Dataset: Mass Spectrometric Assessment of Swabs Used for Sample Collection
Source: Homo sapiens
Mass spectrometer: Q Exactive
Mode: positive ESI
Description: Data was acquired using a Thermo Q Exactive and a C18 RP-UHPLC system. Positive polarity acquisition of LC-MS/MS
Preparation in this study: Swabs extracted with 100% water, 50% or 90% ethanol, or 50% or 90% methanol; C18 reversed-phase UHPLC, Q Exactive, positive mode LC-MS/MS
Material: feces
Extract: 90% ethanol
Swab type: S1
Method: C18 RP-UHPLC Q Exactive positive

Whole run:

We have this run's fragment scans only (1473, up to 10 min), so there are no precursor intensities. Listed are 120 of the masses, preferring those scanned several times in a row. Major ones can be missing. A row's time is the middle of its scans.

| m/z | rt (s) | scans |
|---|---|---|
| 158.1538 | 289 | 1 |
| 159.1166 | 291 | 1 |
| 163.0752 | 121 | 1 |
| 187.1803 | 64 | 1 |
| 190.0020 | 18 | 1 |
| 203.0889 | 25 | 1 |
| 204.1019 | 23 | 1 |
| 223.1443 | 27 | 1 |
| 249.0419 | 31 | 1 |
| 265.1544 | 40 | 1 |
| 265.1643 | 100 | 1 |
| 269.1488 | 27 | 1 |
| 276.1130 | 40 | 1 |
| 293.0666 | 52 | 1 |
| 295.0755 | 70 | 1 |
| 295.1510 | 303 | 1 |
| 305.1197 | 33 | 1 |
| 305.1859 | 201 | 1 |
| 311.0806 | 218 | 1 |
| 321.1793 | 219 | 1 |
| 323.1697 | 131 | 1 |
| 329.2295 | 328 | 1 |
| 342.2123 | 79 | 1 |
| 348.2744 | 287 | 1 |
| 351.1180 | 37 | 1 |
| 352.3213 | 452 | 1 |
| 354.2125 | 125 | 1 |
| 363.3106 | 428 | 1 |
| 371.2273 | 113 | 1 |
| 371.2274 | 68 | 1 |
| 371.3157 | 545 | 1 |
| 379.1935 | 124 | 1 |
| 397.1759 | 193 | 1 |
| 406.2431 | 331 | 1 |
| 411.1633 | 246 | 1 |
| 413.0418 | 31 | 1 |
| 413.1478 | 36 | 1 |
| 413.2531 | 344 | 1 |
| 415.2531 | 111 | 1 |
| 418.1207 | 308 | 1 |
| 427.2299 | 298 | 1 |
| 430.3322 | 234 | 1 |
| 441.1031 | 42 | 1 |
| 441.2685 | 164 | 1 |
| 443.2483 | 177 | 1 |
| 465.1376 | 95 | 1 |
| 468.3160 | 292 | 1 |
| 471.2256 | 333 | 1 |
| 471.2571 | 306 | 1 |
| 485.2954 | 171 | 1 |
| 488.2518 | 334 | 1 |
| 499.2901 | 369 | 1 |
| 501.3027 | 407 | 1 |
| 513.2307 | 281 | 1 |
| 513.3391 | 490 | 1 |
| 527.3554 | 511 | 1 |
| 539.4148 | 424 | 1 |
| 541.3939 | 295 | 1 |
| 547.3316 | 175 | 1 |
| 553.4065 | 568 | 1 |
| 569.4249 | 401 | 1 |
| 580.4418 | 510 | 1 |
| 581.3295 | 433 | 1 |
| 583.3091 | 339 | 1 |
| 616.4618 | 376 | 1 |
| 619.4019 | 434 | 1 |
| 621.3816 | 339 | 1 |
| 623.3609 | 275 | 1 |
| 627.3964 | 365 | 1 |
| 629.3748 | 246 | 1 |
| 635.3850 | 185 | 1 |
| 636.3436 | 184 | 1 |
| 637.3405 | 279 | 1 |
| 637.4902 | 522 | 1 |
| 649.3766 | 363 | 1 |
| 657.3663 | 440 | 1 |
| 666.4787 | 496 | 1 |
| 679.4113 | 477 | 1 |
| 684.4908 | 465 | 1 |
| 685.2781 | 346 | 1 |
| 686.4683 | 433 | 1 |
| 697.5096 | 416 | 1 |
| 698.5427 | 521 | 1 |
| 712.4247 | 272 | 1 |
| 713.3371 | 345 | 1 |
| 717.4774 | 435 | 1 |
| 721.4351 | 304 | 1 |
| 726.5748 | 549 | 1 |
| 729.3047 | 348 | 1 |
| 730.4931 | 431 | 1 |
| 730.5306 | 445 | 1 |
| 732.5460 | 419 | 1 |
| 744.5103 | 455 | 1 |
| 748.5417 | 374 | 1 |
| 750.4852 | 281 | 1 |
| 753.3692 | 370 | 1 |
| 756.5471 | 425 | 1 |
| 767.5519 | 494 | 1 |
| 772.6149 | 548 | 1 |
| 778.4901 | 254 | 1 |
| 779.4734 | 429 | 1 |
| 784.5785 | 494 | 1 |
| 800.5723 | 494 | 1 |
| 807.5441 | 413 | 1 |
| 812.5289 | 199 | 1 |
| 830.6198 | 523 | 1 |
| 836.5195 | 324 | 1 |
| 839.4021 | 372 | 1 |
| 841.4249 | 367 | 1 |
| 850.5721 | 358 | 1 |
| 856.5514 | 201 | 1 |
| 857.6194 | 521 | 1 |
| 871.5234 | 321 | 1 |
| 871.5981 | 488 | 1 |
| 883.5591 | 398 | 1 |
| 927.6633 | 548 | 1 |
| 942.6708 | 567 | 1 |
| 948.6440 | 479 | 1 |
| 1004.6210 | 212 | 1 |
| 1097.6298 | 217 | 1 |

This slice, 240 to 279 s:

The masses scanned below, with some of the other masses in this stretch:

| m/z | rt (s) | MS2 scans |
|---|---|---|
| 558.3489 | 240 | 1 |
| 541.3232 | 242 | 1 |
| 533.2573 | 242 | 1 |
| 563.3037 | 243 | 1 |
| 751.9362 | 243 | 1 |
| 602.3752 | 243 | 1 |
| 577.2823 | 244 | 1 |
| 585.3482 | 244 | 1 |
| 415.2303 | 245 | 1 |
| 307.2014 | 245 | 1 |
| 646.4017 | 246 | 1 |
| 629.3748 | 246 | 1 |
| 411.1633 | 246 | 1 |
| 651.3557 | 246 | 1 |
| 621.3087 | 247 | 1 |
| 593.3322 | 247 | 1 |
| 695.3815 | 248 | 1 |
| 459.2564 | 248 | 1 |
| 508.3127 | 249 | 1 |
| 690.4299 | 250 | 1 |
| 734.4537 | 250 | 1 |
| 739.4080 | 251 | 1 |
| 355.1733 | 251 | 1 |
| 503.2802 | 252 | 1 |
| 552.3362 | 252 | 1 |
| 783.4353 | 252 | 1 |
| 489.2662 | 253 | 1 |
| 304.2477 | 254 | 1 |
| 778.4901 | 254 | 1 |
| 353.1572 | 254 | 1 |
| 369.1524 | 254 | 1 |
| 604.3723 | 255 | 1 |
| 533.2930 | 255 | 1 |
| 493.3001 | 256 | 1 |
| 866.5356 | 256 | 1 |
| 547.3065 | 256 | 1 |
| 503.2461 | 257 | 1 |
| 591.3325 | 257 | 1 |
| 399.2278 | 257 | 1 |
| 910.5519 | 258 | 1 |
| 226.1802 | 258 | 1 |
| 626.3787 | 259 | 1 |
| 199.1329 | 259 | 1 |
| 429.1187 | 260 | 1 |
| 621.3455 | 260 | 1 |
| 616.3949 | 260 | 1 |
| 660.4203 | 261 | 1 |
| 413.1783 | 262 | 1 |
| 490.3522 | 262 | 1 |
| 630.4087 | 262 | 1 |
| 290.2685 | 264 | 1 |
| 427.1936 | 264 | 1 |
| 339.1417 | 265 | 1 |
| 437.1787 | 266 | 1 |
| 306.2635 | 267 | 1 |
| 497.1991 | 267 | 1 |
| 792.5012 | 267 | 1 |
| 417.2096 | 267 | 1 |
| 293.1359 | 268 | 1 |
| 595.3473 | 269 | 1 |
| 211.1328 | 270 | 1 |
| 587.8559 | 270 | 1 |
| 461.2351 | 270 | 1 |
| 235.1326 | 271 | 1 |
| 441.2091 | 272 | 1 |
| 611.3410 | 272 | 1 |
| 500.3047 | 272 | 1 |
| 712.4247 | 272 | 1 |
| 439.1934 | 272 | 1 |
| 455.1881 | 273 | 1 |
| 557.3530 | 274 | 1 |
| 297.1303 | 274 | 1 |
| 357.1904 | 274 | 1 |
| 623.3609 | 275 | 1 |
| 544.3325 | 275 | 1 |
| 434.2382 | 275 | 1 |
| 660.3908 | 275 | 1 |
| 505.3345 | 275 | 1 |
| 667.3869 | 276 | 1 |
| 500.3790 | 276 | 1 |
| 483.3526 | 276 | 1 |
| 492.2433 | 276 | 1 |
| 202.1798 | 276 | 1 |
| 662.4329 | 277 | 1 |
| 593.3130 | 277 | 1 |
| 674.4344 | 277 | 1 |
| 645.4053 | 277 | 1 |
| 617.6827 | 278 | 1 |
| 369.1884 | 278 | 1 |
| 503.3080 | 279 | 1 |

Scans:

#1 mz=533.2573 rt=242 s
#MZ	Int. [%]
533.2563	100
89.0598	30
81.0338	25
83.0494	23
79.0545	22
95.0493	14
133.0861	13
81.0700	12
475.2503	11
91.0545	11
Small ions: 95.0493 C6H7O+, 91.0545 C7H7+, 89.0598 C4H9O2+, 83.0494 C5H7O+, 81.0700 C6H9+, 81.0338 C5H5O+, 79.0545 C6H7+. Possible markers: 91.0545 (benzyl or tropylium), 89.0598 (polyethylene glycol unit). Candidate ion formulas, none certain: C23H42NaO12+ 0.21; C29H41O7S+ 0.13.

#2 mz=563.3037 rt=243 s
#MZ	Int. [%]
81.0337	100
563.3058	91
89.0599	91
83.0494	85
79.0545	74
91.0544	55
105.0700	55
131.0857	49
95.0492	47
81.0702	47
C25H48NaO12+; most likely C25H48O12 as [M+Na]+. No structure assigned. Another ion of the same compound would help confirm this. Estimated probability 0.90.
Annotated peaks:
  79.0545: C6H7+
  81.0337: C5H5O+
  81.0702: C6H9+
  83.0494: C5H7O+
  89.0599: C4H9O2+
  91.0544: C7H7+
  95.0492: C6H7O+
  105.0700: C8H9+
  131.0857: C10H11+
  563.3058: C25H48NaO12+ precursor

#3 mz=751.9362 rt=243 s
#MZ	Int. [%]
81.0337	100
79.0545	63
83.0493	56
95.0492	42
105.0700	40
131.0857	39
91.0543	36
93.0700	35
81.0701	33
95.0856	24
Small ions: 131.0857 C10H11+, 105.0700 C8H9+, 95.0856 C7H11+, 95.0492 C6H7O+, 93.0700 C7H9+, 91.0543 C7H7+, 83.0493 C5H7O+, 81.0701 C6H9+, 81.0337 C5H5O+, 79.0545 C6H7+. Possible markers: 91.0543 (benzyl or tropylium).

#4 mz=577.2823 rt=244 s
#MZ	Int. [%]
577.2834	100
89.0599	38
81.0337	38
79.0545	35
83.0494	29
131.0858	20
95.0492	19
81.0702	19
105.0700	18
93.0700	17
C25H46NaO13+; most likely C25H46O13 as [M+Na]+. No structure assigned. Another ion of the same compound would help confirm this. Estimated probability 0.83.
Annotated peaks:
  79.0545: C6H7+
  81.0337: C5H5O+
  81.0702: C6H9+
  83.0494: C5H7O+
  89.0599: C4H9O2+
  93.0700: C7H9+
  95.0492: C6H7O+
  105.0700: C8H9+
  131.0858: C10H11+
  577.2834: C25H46NaO13+ precursor

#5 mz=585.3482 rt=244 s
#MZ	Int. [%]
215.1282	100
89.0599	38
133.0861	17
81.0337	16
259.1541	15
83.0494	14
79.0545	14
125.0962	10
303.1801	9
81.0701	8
C27H53O13+; most likely C27H52O13 as [M+H]+. No structure assigned. This scan alone may not settle the call. Estimated probability 0.88.
Annotated peaks:
  79.0545: C6H7+
  81.0337: C5H5O+
  81.0701: C6H9+
  83.0494: C5H7O+
  89.0599: C4H9O2+
  125.0962: C8H13O+
  215.1282: C11H19O4+
  259.1541: C13H23O5+
  303.1801: C15H27O6+
Candidates for C27H52O13 [M+H]+, with the chance of each:
  O=C(O)CCCCCCCC(=O)OCCOCCOCCOCCOCCOCCOCCOCCOCCO (in silico): 0.07
  O=C(CCCCCCCC(=O)OCCOCCOCCOCCOCCO)OCCOCCOCCOCCO (in silico): 0.07
  something else: 0.86

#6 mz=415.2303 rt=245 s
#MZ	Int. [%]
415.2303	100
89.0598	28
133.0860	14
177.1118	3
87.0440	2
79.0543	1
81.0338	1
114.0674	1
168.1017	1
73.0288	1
Small ions: 89.0598 C4H9O2+, 87.0440 C4H7O2+. Possible markers: 89.0598 (polyethylene glycol unit). Candidate ion formulas, none certain: C19H36NaO8+ 0.10.

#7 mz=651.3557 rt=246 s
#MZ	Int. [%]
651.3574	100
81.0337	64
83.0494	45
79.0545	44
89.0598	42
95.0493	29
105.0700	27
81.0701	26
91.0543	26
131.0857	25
C29H56NaO14+; most likely C29H56O14 as [M+Na]+. No structure assigned. Another ion of the same compound would help confirm this. Estimated probability 0.89.
Annotated peaks:
  79.0545: C6H7+
  81.0337: C5H5O+
  81.0701: C6H9+
  83.0494: C5H7O+
  89.0598: C4H9O2+
  91.0543: C7H7+
  95.0493: C6H7O+
  105.0700: C8H9+
  131.0857: C10H11+
  651.3574: C29H56NaO14+ precursor

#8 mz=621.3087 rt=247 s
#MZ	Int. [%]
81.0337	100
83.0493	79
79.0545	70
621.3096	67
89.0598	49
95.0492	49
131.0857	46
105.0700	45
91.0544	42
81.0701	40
Small ions: 131.0857 C10H11+, 105.0700 C8H9+, 95.0492 C6H7O+, 91.0544 C7H7+, 89.0598 C4H9O2+, 83.0493 C5H7O+, 81.0701 C6H9+, 81.0337 C5H5O+, 79.0545 C6H7+. Possible markers: 91.0544 (benzyl or tropylium), 89.0598 (polyethylene glycol unit). Candidate ion formulas, none certain: C29H49O14+ 0.30; C33H49O9S+ 0.11.

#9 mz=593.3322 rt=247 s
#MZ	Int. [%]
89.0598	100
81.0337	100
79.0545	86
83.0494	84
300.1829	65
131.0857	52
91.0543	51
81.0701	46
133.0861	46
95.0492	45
Best ion formula, uncertain: C33H45N4O6+. Another ion of the same compound would help confirm this. Estimated probability 0.70.
Annotated peaks:
  79.0545: C6H7+
  81.0337: C5H5O+
  81.0701: C6H9+
  83.0494: C5H7O+
  91.0543: C7H7+
  95.0492: C6H7O+
  131.0857: C10H11+
  300.1829: C18H24N2O2+•

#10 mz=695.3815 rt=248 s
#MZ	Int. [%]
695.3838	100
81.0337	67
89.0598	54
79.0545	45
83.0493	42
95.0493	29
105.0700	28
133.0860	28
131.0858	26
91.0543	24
C31H60NaO15+; most likely C31H60O15 as [M+Na]+. No structure assigned. Another ion of the same compound would help confirm this. Estimated probability 0.89.
Annotated peaks:
  79.0545: C6H7+
  81.0337: C5H5O+
  83.0493: C5H7O+
  89.0598: C4H9O2+
  91.0543: C7H7+
  95.0493: C6H7O+
  105.0700: C8H9+
  131.0858: C10H11+
  695.3838: C31H60NaO15+ precursor

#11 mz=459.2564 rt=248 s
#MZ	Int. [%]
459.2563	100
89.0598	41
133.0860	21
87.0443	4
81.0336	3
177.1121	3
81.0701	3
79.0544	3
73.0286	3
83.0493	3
Small ions: 89.0598 C4H9O2+, 87.0443 C4H7O2+, 83.0493 C5H7O+, 81.0701 C6H9+, 81.0336 C5H5O+, 79.0544 C6H7+, 73.0286 C3H5O2+. Possible markers: 89.0598 (polyethylene glycol unit). Candidate ion formulas, none certain: C21H40NaO9+ 0.20.

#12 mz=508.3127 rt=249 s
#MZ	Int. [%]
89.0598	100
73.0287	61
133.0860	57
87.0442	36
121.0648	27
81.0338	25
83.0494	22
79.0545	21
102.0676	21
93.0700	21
C24H46NO10+; most likely C24H42O10 as [M+NH4]+. No structure assigned. Estimated probability 0.88.
Annotated peaks:
  73.0287: C3H5O2+
  79.0545: C6H7+
  81.0338: C5H5O+
  83.0494: C5H7O+
  87.0442: C4H7O2+
  89.0598: C4H9O2+
  93.0700: C7H9+
  121.0648: C8H9O+

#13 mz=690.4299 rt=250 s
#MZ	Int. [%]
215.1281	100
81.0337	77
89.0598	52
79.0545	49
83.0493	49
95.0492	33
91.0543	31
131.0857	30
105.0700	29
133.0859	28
Small ions: 131.0857 C10H11+, 105.0700 C8H9+, 95.0492 C6H7O+, 91.0543 C7H7+, 89.0598 C4H9O2+, 83.0493 C5H7O+, 81.0337 C5H5O+, 79.0545 C6H7+. Possible markers: 91.0543 (benzyl or tropylium), 89.0598 (polyethylene glycol unit). Candidate ion formulas, none certain: C35H61N3NaO9+ 0.12.

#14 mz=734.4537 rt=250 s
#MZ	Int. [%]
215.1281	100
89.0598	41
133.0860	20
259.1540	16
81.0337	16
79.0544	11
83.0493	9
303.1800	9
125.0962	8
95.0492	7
C33H68NO16+; most likely C33H64O16 as [M+NH4]+. No structure assigned. This scan alone may not settle the call. Estimated probability 0.77.
Annotated peaks:
  79.0544: C6H7+
  81.0337: C5H5O+
  83.0493: C5H7O+
  89.0598: C4H9O2+
  95.0492: C6H7O+
  125.0962: C8H13O+
  215.1281: C11H19O4+
  259.1540: C13H23O5+
  303.1800: C15H27O6+

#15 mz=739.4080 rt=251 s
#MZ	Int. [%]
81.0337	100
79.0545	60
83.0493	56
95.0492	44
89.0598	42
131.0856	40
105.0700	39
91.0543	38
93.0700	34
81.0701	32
Comes out with scan 14, and the two masses fit one molecule, C33H64O16, as [M+NH4]+ there and [M+Na]+ here. The ion is then C33H64NaO16+.
Annotated peaks:
  79.0545: C6H7+
  81.0337: C5H5O+
  81.0701: C6H9+
  83.0493: C5H7O+
  89.0598: C4H9O2+
  91.0543: C7H7+
  93.0700: C7H9+
  95.0492: C6H7O+
  105.0700: C8H9+
  131.0856: C10H11+

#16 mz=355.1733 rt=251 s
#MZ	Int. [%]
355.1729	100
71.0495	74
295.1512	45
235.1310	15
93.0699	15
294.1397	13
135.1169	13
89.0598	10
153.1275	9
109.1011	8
C16H28NaO7+; most likely C16H28O7 as [M+Na]+. No structure assigned. Estimated probability 0.82.
Annotated peaks:
  71.0495: C4H7O+
  89.0598: C4H9O2+
  93.0699: C7H9+
  109.1011: C8H13+
  135.1169: C10H15+
  153.1275: C10H17O+
  235.1310: C12H20NaO3+
  295.1512: C14H24NaO5+
  355.1729: C16H28NaO7+ precursor

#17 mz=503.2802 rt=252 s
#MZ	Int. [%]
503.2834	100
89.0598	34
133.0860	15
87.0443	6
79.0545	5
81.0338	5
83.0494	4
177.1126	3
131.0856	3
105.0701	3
Small ions: 131.0856 C10H11+, 105.0701 C8H9+, 89.0598 C4H9O2+, 87.0443 C4H7O2+, 83.0494 C5H7O+, 81.0338 C5H5O+, 79.0545 C6H7+. Possible markers: 89.0598 (polyethylene glycol unit).

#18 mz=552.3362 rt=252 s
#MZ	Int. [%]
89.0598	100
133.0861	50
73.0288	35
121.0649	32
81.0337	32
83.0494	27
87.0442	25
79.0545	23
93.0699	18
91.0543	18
[M+NH4]+ of C26H46O11; best candidate, uncertain: OCCOCCOCCOCCOCCOCCOCCOCCOCCOCCOc1ccccc1. This scan alone may not settle the call. Estimated probability 0.55.
Annotated peaks:
  73.0288: C3H5O2+
  79.0545: C6H7+
  81.0337: C5H5O+
  83.0494: C5H7O+
  87.0442: C4H7O2+
  89.0598: C4H9O2+
  91.0543: C7H7+
  93.0699: C7H9+
  121.0649: C8H9O+
Candidates for C26H46O11 [M+NH4]+, with the chance of each:
  OCCOCCOCCOCCOCCOCCOCCOCCOCCOCCOc1ccccc1: 0.55
  something else: 0.45

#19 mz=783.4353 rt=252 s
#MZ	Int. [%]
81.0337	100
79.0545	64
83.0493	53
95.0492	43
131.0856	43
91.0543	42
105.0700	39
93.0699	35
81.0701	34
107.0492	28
Best ion formula, uncertain: C35H68NaO17+. Another ion of the same compound would help confirm this. Estimated probability 0.70.
Annotated peaks:
  79.0545: C6H7+
  81.0337: C5H5O+
  81.0701: C6H9+
  83.0493: C5H7O+
  91.0543: C7H7+
  93.0699: C7H9+
  95.0492: C6H7O+
  105.0700: C8H9+
  107.0492: C7H7O+
  131.0856: C10H11+

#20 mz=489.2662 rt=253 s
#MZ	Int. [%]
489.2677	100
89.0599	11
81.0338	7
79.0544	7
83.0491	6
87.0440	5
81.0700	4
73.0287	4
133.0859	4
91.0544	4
Best ion formula, uncertain: C22H42NaO10+. Another ion of the same compound would help confirm this. Estimated probability 0.66.
Annotated peaks:
  73.0287: C3H5O2+
  79.0544: C6H7+
  81.0338: C5H5O+
  81.0700: C6H9+
  83.0491: C5H7O+
  87.0440: C4H7O2+
  89.0599: C4H9O2+
  91.0544: C7H7+
  489.2677: C22H42NaO10+ precursor

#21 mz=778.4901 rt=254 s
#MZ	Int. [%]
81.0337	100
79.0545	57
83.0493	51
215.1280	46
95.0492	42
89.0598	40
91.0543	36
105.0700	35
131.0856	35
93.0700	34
Small ions: 131.0856 C10H11+, 105.0700 C8H9+, 95.0492 C6H7O+, 93.0700 C7H9+, 91.0543 C7H7+, 89.0598 C4H9O2+, 83.0493 C5H7O+, 81.0337 C5H5O+, 79.0545 C6H7+. Possible markers: 91.0543 (benzyl or tropylium), 89.0598 (polyethylene glycol unit).

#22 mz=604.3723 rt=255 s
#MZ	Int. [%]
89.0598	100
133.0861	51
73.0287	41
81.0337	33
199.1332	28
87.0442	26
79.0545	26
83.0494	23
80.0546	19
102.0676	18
Small ions: 89.0598 C4H9O2+, 87.0442 C4H7O2+, 83.0494 C5H7O+, 81.0337 C5H5O+, 79.0545 C6H7+, 73.0287 C3H5O2+. Possible markers: 89.0598 (polyethylene glycol unit).

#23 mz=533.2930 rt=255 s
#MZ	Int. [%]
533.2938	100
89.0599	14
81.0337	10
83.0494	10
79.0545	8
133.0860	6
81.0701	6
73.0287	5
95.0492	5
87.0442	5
C24H46NaO11+; most likely C24H46O11 as [M+Na]+. No structure assigned. Another ion of the same compound would help confirm this. Estimated probability 0.75.
Annotated peaks:
  73.0287: C3H5O2+
  79.0545: C6H7+
  81.0337: C5H5O+
  81.0701: C6H9+
  83.0494: C5H7O+
  87.0442: C4H7O2+
  89.0599: C4H9O2+
  95.0492: C6H7O+
  533.2938: C24H46NaO11+ precursor

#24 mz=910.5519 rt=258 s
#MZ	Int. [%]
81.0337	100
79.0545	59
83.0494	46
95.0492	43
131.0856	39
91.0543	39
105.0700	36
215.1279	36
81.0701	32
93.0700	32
Small ions: 131.0856 C10H11+, 105.0700 C8H9+, 95.0492 C6H7O+, 93.0700 C7H9+, 91.0543 C7H7+, 83.0494 C5H7O+, 81.0701 C6H9+, 81.0337 C5H5O+, 79.0545 C6H7+. Possible markers: 91.0543 (benzyl or tropylium).

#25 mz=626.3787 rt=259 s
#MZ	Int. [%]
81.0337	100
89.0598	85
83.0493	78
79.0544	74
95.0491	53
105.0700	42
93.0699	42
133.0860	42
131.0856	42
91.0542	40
Small ions: 131.0856 C10H11+, 105.0700 C8H9+, 95.0491 C6H7O+, 93.0699 C7H9+, 91.0542 C7H7+, 89.0598 C4H9O2+, 83.0493 C5H7O+, 81.0337 C5H5O+, 79.0544 C6H7+. Possible markers: 91.0542 (benzyl or tropylium), 89.0598 (polyethylene glycol unit). Candidate ion formulas, none certain: C35H52N3O7+ 0.32.

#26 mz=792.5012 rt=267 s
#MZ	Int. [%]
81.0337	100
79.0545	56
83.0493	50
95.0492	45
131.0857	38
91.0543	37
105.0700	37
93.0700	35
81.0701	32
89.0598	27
Small ions: 131.0857 C10H11+, 105.0700 C8H9+, 95.0492 C6H7O+, 93.0700 C7H9+, 91.0543 C7H7+, 89.0598 C4H9O2+, 83.0493 C5H7O+, 81.0701 C6H9+, 81.0337 C5H5O+, 79.0545 C6H7+. Possible markers: 91.0543 (benzyl or tropylium), 89.0598 (polyethylene glycol unit).

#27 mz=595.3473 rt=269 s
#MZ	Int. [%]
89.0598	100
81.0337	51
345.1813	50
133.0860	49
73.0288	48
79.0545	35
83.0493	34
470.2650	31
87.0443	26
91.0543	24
Best ion formula, uncertain: C32H51O10+. Another ion of the same compound would help confirm this. Estimated probability 0.65.
Annotated peaks:
  73.0288: C3H5O2+
  79.0545: C6H7+
  81.0337: C5H5O+
  83.0493: C5H7O+
  87.0443: C4H7O2+
  89.0598: C4H9O2+
  91.0543: C7H7+

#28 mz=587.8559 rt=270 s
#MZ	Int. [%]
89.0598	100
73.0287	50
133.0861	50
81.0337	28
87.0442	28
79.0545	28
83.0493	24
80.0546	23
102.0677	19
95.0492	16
Small ions: 95.0492 C6H7O+, 89.0598 C4H9O2+, 87.0442 C4H7O2+, 83.0493 C5H7O+, 81.0337 C5H5O+, 79.0545 C6H7+, 73.0287 C3H5O2+. Possible markers: 89.0598 (polyethylene glycol unit).

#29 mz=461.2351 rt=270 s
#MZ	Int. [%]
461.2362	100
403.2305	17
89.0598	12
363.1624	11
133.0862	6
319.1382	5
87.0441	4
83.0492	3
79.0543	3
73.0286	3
Best ion formula, uncertain: C20H38NaO10+. Estimated probability 0.79.
Annotated peaks:
  73.0286: C3H5O2+
  79.0543: C6H7+
  83.0492: C5H7O+
  87.0441: C4H7O2+
  89.0598: C4H9O2+
  319.1382: C14H23O8+
  363.1624: C14H28NaO9+
  403.2305: C18H36NaO8+
  461.2362: C20H38NaO10+ precursor
Candidates for C20H38O10 [M+Na]+, with the chance of each:
  CCCCCC(=O)OCCOCCOCCOCCOCCOCCOCC(=O)O: 0.18
  something else: 0.82

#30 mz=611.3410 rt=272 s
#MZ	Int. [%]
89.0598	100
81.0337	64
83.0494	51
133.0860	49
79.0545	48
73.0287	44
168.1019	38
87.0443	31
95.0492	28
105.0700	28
Best ion formula, uncertain: C33H47N4O7+. This scan alone may not settle the call. Estimated probability 0.57.
Annotated peaks:
  73.0287: C3H5O2+
  79.0545: C6H7+
  81.0337: C5H5O+
  83.0494: C5H7O+
  87.0443: C4H7O2+
  95.0492: C6H7O+
  105.0700: C8H9+
  168.1019: C9H14NO2+

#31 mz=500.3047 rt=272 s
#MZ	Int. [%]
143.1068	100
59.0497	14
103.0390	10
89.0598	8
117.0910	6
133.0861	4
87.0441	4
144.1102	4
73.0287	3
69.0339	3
[M+NH4]+ of C22H42O11; best candidate, uncertain: CCCCCC(=O)OCCOCCOCCOCCOCCOCCOCCOCC(=O)O. Estimated probability 0.52. Class: Carboxylic acids and derivatives.
Annotated peaks:
  59.0497: C3H7O+
  89.0598: C4H9O2+
  103.0390: C4H7O3+
  117.0910: C6H13O2+
  143.1068: C8H15O2+
Candidates for C22H42O11 [M+NH4]+, with the chance of each:
  CCCCCC(=O)OCCOCCOCCOCCOCCOCCOCCOCC(=O)O: 0.52
  something else: 0.48

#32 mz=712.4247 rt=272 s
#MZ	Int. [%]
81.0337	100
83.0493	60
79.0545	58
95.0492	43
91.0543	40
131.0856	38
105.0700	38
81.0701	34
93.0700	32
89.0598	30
Small ions: 131.0856 C10H11+, 105.0700 C8H9+, 95.0492 C6H7O+, 93.0700 C7H9+, 91.0543 C7H7+, 89.0598 C4H9O2+, 83.0493 C5H7O+, 81.0701 C6H9+, 81.0337 C5H5O+, 79.0545 C6H7+. Possible markers: 91.0543 (benzyl or tropylium), 89.0598 (polyethylene glycol unit). Candidate ion formulas, none certain: C37H62NO12+ 0.50. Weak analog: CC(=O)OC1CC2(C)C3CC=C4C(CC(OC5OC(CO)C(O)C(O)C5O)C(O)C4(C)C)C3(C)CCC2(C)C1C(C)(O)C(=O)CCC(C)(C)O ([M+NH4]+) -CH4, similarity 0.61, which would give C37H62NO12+.

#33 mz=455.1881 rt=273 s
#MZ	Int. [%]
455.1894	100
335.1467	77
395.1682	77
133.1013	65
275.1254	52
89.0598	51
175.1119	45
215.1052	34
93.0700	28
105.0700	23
C20H32NaO10+; most likely C20H32O10 as [M+Na]+. No structure assigned. Estimated probability 0.78.
Annotated peaks:
  89.0598: C4H9O2+
  93.0700: C7H9+
  105.0700: C8H9+
  175.1119: C12H15O+
  215.1052: C12H16NaO2+
  275.1254: C14H20NaO4+
  335.1467: C16H24NaO6+
  395.1682: C18H28NaO8+
  455.1894: C20H32NaO10+ precursor
Candidates for C20H32O10 [M+Na]+, with the chance of each:
  5,6,7,8-tetraacetyloxydodecanoic acid, CCCCC(OC(C)=O)C(OC(C)=O)C(OC(C)=O)C(CCCC(=O)O)OC(C)=O: 0.20
  something else: 0.80

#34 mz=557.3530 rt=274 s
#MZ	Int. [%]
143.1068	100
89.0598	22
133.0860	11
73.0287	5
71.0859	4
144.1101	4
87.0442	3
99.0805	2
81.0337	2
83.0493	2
[M+H]+ of C26H52O12, probably CCCCCC(=O)OCCOCCOCCOCCOCCOCCOCCOCCOCCOCCO. Estimated probability 0.74. Class: Fatty Acyls.
Annotated peaks:
  73.0287: C3H5O2+
  89.0598: C4H9O2+ (*CCOCCO)
  143.1068: C8H15O2+ (*CCOC(=O)CCCCC)
Candidates for C26H52O12 [M+H]+, with the chance of each:
  CCCCCC(=O)OCCOCCOCCOCCOCCOCCOCCOCCOCCOCCO: 0.74
  something else: 0.26

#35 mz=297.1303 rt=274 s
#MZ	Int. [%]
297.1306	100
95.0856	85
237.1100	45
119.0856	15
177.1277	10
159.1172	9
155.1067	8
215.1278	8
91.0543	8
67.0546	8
C13H22NaO6+; most likely C13H22O6 as [M+Na]+. No structure assigned. Estimated probability 0.83.
Annotated peaks:
  67.0546: C5H7+
  91.0543: C7H7+
  95.0856: C7H11+
  119.0856: C9H11+
  155.1067: C9H15O2+
  159.1172: C12H15+
  177.1277: C12H17O+
  215.1278: C11H19O4+
  237.1100: C11H18NaO4+
  297.1306: C13H22NaO6+ precursor
Candidates for C13H22O6 [M+Na]+, with the chance of each:
  (3,5-diacetyloxy-2,4-dimethylpentyl) acetate, CC(=O)OCC(C)C(OC(C)=O)C(C)COC(C)=O: 0.05
  2,2-bis(acetyloxymethyl)pentyl acetate, CCCC(COC(C)=O)(COC(C)=O)COC(C)=O: 0.05
  4,7-diacetyloxyheptyl acetate, CC(=O)OCCCC(CCCOC(C)=O)OC(C)=O: 0.04
  something else: 0.86

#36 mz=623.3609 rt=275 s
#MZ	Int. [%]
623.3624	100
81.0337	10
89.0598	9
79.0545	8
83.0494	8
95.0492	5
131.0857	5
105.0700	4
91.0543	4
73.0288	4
C28H56NaO13+; most likely C28H56O13 as [M+Na]+. No structure assigned. Another ion of the same compound would help confirm this. Estimated probability 0.71.
Annotated peaks:
  73.0288: C3H5O2+
  79.0545: C6H7+
  81.0337: C5H5O+
  83.0494: C5H7O+
  89.0598: C4H9O2+
  91.0543: C7H7+
  95.0492: C6H7O+
  105.0700: C8H9+
  131.0857: C10H11+
  623.3624: C28H56NaO13+ precursor

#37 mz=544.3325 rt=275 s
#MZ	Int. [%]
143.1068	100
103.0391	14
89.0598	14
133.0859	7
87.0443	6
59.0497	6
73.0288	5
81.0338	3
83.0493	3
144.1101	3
[M+NH4]+ of C24H46O12, probably CCCCCC(=O)OCCOCCOCCOCCOCCOCCOCCOCCOCC(=O)O. Estimated probability 0.73. Class: Carboxylic acids and derivatives.
Annotated peaks:
  59.0497: C3H7O+
  73.0288: C3H5O2+
  87.0443: C4H7O2+
  89.0598: C4H9O2+
  103.0391: C4H7O3+ (*CCOCC(=O)O)
  143.1068: C8H15O2+ (*CCOC(=O)CCCCC)
Candidates for C24H46O12 [M+NH4]+, with the chance of each:
  CCCCCC(=O)OCCOCCOCCOCCOCCOCCOCCOCCOCC(=O)O: 0.73
  something else: 0.27

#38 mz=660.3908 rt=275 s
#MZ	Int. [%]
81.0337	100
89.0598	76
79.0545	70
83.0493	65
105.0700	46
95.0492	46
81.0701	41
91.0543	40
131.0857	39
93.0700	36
Small ions: 131.0857 C10H11+, 105.0700 C8H9+, 95.0492 C6H7O+, 93.0700 C7H9+, 91.0543 C7H7+, 89.0598 C4H9O2+, 83.0493 C5H7O+, 81.0701 C6H9+, 81.0337 C5H5O+, 79.0545 C6H7+. Possible markers: 91.0543 (benzyl or tropylium), 89.0598 (polyethylene glycol unit).

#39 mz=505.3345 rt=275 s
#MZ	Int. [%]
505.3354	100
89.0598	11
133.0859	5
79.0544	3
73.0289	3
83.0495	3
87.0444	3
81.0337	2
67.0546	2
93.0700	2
C24H50NaO9+; most likely C24H50O9 as [M+Na]+. No structure assigned. Estimated probability 0.71. Class: Organooxygen compounds. Another ion of the same compound would help confirm this.
Annotated peaks:
  67.0546: C5H7+
  73.0289: C3H5O2+
  79.0544: C6H7+
  81.0337: C5H5O+
  83.0495: C5H7O+
  87.0444: C4H7O2+
  89.0598: C4H9O2+
  93.0700: C7H9+
  505.3354: C24H50NaO9+ precursor

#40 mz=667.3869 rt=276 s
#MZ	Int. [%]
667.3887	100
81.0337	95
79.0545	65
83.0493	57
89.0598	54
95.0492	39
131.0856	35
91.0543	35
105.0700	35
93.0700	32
[M+Na]+ of C30H60O14; best candidate, uncertain: CCCCCC(=O)OCCOCCOCCOCCOCCOCCOCCOCCOCCOCCOCCOCCO. Another ion of the same compound would help confirm this. Estimated probability 0.54.
Annotated peaks:
  79.0545: C6H7+
  81.0337: C5H5O+
  83.0493: C5H7O+
  89.0598: C4H9O2+
  91.0543: C7H7+
  93.0700: C7H9+
  95.0492: C6H7O+
  105.0700: C8H9+
  131.0856: C10H11+
  667.3887: C30H60NaO14+ precursor

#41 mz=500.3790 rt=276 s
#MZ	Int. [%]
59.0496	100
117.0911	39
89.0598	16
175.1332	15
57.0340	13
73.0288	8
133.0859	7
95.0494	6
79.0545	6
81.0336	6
Comes out with scan 39, and together they fit one molecule, C24H50O9, as [M+Na]+ there and [M+NH4]+ here. [M+NH4]+ of C24H50O9, probably PPG (8), CC(O)COC(C)COC(C)COC(C)COC(C)COC(C)COC(C)COC(C)CO. Estimated probability 0.75. Class: Organooxygen compounds.
Annotated peaks:
  57.0340: C3H5O+
  59.0496: C3H7O+
  73.0288: C3H5O2+
  79.0545: C6H7+
  81.0336: C5H5O+
  89.0598: C4H9O2+ (*COC(C)CO)
  95.0494: C6H7O+
  117.0911: C6H13O2+
  175.1332: C9H19O3+
Candidates for C24H50O9 [M+NH4]+, with the chance of each:
  PPG (8), CC(O)COC(C)COC(C)COC(C)COC(C)COC(C)COC(C)COC(C)CO: 0.75
  something else: 0.25

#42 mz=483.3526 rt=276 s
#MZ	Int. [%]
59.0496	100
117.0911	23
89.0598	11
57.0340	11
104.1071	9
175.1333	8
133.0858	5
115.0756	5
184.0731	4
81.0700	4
Appears at about the same time as scan 41, and the two masses fit one molecule, C24H50O9, as [M+NH4]+ there and [M+H]+ here. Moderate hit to PPG (8), OCC(C)OCC(C)OCC(C)OCC(C)OCC(C)OCC(C)OCC(C)OCC(C)O; C24H50O9 as [M+H]+. The formula is firmer than the structure. Belongs to Organic oxygen compounds / Organooxygen compounds.
Annotated peaks:
  57.0340: C3H5O+
  59.0496: C3H7O+
  115.0756: C6H11O2+
  117.0911: C6H13O2+
  175.1333: C9H19O3+

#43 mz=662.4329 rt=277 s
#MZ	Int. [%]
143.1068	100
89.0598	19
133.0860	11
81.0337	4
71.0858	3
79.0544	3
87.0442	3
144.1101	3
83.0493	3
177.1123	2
Elutes with scan 40, and together they fit one molecule, C30H60O14, as [M+Na]+ there and [M+NH4]+ here. [M+NH4]+ of C30H60O14, probably CCCCCC(=O)OCCOCCOCCOCCOCCOCCOCCOCCOCCOCCOCCOCCO. Estimated probability 0.74. Class: Fatty Acyls.
Annotated peaks:
  81.0337: C5H5O+
  89.0598: C4H9O2+ (*CCOCCO)
  143.1068: C8H15O2+ (*CCOC(=O)CCCCC)
Candidates for C30H60O14 [M+NH4]+, with the chance of each:
  CCCCCC(=O)OCCOCCOCCOCCOCCOCCOCCOCCOCCOCCOCCOCCO: 0.74
  something else: 0.26

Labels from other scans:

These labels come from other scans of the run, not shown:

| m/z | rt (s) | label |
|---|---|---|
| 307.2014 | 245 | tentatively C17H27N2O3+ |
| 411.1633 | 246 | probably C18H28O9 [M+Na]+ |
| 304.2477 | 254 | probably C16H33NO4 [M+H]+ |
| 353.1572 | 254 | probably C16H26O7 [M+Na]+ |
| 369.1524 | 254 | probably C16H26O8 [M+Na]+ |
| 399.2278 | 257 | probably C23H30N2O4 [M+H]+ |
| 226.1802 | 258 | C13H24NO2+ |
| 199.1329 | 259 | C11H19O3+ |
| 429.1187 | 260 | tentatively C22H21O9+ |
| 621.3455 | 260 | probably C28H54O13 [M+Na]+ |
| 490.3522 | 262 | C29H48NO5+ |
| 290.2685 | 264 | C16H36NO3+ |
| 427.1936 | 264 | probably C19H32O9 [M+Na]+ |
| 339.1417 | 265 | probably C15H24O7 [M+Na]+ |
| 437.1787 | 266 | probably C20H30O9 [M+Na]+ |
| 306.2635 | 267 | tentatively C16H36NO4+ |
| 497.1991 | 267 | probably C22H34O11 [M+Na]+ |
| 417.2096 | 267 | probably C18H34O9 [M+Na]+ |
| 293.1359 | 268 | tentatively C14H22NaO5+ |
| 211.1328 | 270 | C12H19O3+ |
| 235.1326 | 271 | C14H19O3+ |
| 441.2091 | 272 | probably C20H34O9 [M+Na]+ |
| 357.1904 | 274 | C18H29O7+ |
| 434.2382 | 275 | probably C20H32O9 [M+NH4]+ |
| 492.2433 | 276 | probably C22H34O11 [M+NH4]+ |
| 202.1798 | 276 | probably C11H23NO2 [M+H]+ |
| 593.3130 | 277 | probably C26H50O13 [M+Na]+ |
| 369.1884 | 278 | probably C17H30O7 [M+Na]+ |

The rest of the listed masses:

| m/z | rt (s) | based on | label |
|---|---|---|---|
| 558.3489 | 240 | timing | probably [M+NH4]+ of the molecule that gives 563.3037 (C25H48O12) |
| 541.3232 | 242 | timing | probably [M+H]+ of the molecule that gives 563.3037 (C25H48O12) |
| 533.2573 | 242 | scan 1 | no label |
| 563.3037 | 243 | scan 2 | probably C25H48O12 [M+Na]+ |
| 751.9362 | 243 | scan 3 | no label |
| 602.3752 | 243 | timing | probably [M+NH4]+ of the molecule that gives 585.3482 (C27H52O13) |
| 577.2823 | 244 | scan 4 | probably C25H46O13 [M+Na]+ |
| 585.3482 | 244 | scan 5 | probably C27H52O13 [M+H]+ |
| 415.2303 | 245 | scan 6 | no label |
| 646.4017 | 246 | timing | probably [M+NH4]+ of the molecule that gives 651.3557 (C29H56O14) |
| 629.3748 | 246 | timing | probably [M+H]+ of the molecule that gives 651.3557 (C29H56O14) |
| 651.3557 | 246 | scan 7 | probably C29H56O14 [M+Na]+ |
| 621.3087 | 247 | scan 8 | no label |
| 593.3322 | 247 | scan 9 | tentatively C33H45N4O6+ |
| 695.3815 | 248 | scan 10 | probably C31H60O15 [M+Na]+ |
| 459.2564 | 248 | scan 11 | no label |
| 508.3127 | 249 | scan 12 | probably C24H42O10 [M+NH4]+ |
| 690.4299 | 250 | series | probably a PEG-type polymer or detergent, one of a series with steps of C2H4O |
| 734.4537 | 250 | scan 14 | probably C33H64O16 [M+NH4]+, in a PEG-type series, so probably a contaminant |
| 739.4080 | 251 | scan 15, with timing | probably [M+Na]+ of the molecule that gives 734.4537 (C33H64O16), in a PEG-type series, so probably a contaminant |
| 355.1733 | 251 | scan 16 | probably C16H28O7 [M+Na]+ |
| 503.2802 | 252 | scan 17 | no label |
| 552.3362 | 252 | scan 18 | tentatively OCCOCCOCCOCCOCCOCCOCCOCCOCCOCCOc1ccccc1, C26H46O11 [M+NH4]+, usually a lab contaminant |
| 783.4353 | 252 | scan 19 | tentatively C35H68NaO17+ |
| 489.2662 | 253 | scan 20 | tentatively C22H42NaO10+ |
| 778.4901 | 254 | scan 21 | no label |
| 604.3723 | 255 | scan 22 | no label |
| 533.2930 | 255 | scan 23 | probably C24H46O11 [M+Na]+ |
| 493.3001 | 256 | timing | probably [M+H-H2O]+ of the molecule that gives 533.2930 (C24H46O11) |
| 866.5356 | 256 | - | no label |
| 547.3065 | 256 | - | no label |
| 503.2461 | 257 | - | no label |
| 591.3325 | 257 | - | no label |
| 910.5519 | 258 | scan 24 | no label |
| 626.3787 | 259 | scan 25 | no label |
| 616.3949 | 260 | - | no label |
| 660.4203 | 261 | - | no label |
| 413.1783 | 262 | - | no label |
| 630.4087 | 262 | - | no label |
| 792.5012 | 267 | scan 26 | no label |
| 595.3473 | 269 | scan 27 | tentatively C32H51O10+ |
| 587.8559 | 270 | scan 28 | no label |
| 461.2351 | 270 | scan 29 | tentatively C20H38NaO10+ |
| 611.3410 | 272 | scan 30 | tentatively C33H47N4O7+ |
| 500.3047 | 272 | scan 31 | tentatively CCCCCC(=O)OCCOCCOCCOCCOCCOCCOCCOCC(=O)O, C22H42O11 [M+NH4]+, usually a lab contaminant |
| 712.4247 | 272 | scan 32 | no label |
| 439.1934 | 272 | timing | probably [M+Na]+ of the molecule that gives 434.2382 (C20H32O9) |
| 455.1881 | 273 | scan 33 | probably C20H32O10 [M+Na]+ |
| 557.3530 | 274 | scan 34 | likely CCCCCC(=O)OCCOCCOCCOCCOCCOCCOCCOCCOCCOCCO, C26H52O12 [M+H]+, usually a lab contaminant |
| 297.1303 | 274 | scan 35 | probably C13H22O6 [M+Na]+ |
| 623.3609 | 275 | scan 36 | probably C28H56O13 [M+Na]+ |
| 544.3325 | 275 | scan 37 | likely CCCCCC(=O)OCCOCCOCCOCCOCCOCCOCCOCCOCC(=O)O, C24H46O12 [M+NH4]+, usually a lab contaminant |
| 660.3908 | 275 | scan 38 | no label |
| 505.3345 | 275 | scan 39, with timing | probably [M+Na]+ of the molecule that gives 500.3790 (likely PPG (8)), usually a lab contaminant |
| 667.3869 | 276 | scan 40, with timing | probably [M+Na]+ of the molecule that gives 662.4329 (C30H60O14), usually a lab contaminant |
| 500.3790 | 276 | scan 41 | likely PPG (8), C24H50O9 [M+NH4]+, usually a lab contaminant |
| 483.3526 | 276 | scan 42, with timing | probably [M+H]+ of the molecule that gives 500.3790 (likely PPG (8)), usually a lab contaminant |
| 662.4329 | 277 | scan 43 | likely CCCCCC(=O)OCCOCCOCCOCCOCCOCCOCCOCCOCCOCCOCCOCCO, C30H60O14 [M+NH4]+, usually a lab contaminant |
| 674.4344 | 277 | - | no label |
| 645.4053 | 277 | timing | probably [M+H]+ of the molecule that gives 662.4329 (C30H60O14), usually a lab contaminant |
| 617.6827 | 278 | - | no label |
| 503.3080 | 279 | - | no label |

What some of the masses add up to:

- At 243 s, 3 masses probably come from one molecule, C25H48O12: 563.3037 [M+Na]+, 541.3232 [M+H]+ and 558.3489 [M+NH4]+.
- At 244 s, 2 masses probably come from one molecule, C27H52O13: 585.3482 [M+H]+ and 602.3752 [M+NH4]+.
- At 246 s, 3 masses probably come from one molecule, C29H56O14: 651.3557 [M+Na]+, 629.3748 [M+H]+ and 646.4017 [M+NH4]+.
- At 250 s, 2 masses probably come from one molecule, C33H64O16, in a PEG-type series, so probably a contaminant: 734.4537 [M+NH4]+ and 739.4080 [M+Na]+.
- At 255 s, 2 masses probably come from one molecule, C24H46O11: 533.2930 [M+Na]+ and 493.3001 [M+H-H2O]+.
- At 275 s, 2 masses probably come from one molecule, C20H32O9: 434.2382 [M+NH4]+ and 439.1934 [M+Na]+.
- At 276 s, 3 masses probably come from one molecule, likely PPG (8) (C24H50O9), usually a lab contaminant: 500.3790 [M+NH4]+, 483.3526 [M+H]+ and 505.3345 [M+Na]+.
- At 277 s, 3 masses probably come from one molecule, likely CCCCCC(=O)OCCOCCOCCOCCOCCOCCOCCOCCOCCOCCOCCOCCO (C30H60O14), usually a lab contaminant: 662.4329 [M+NH4]+, 645.4053 [M+H]+ and 667.3869 [M+Na]+.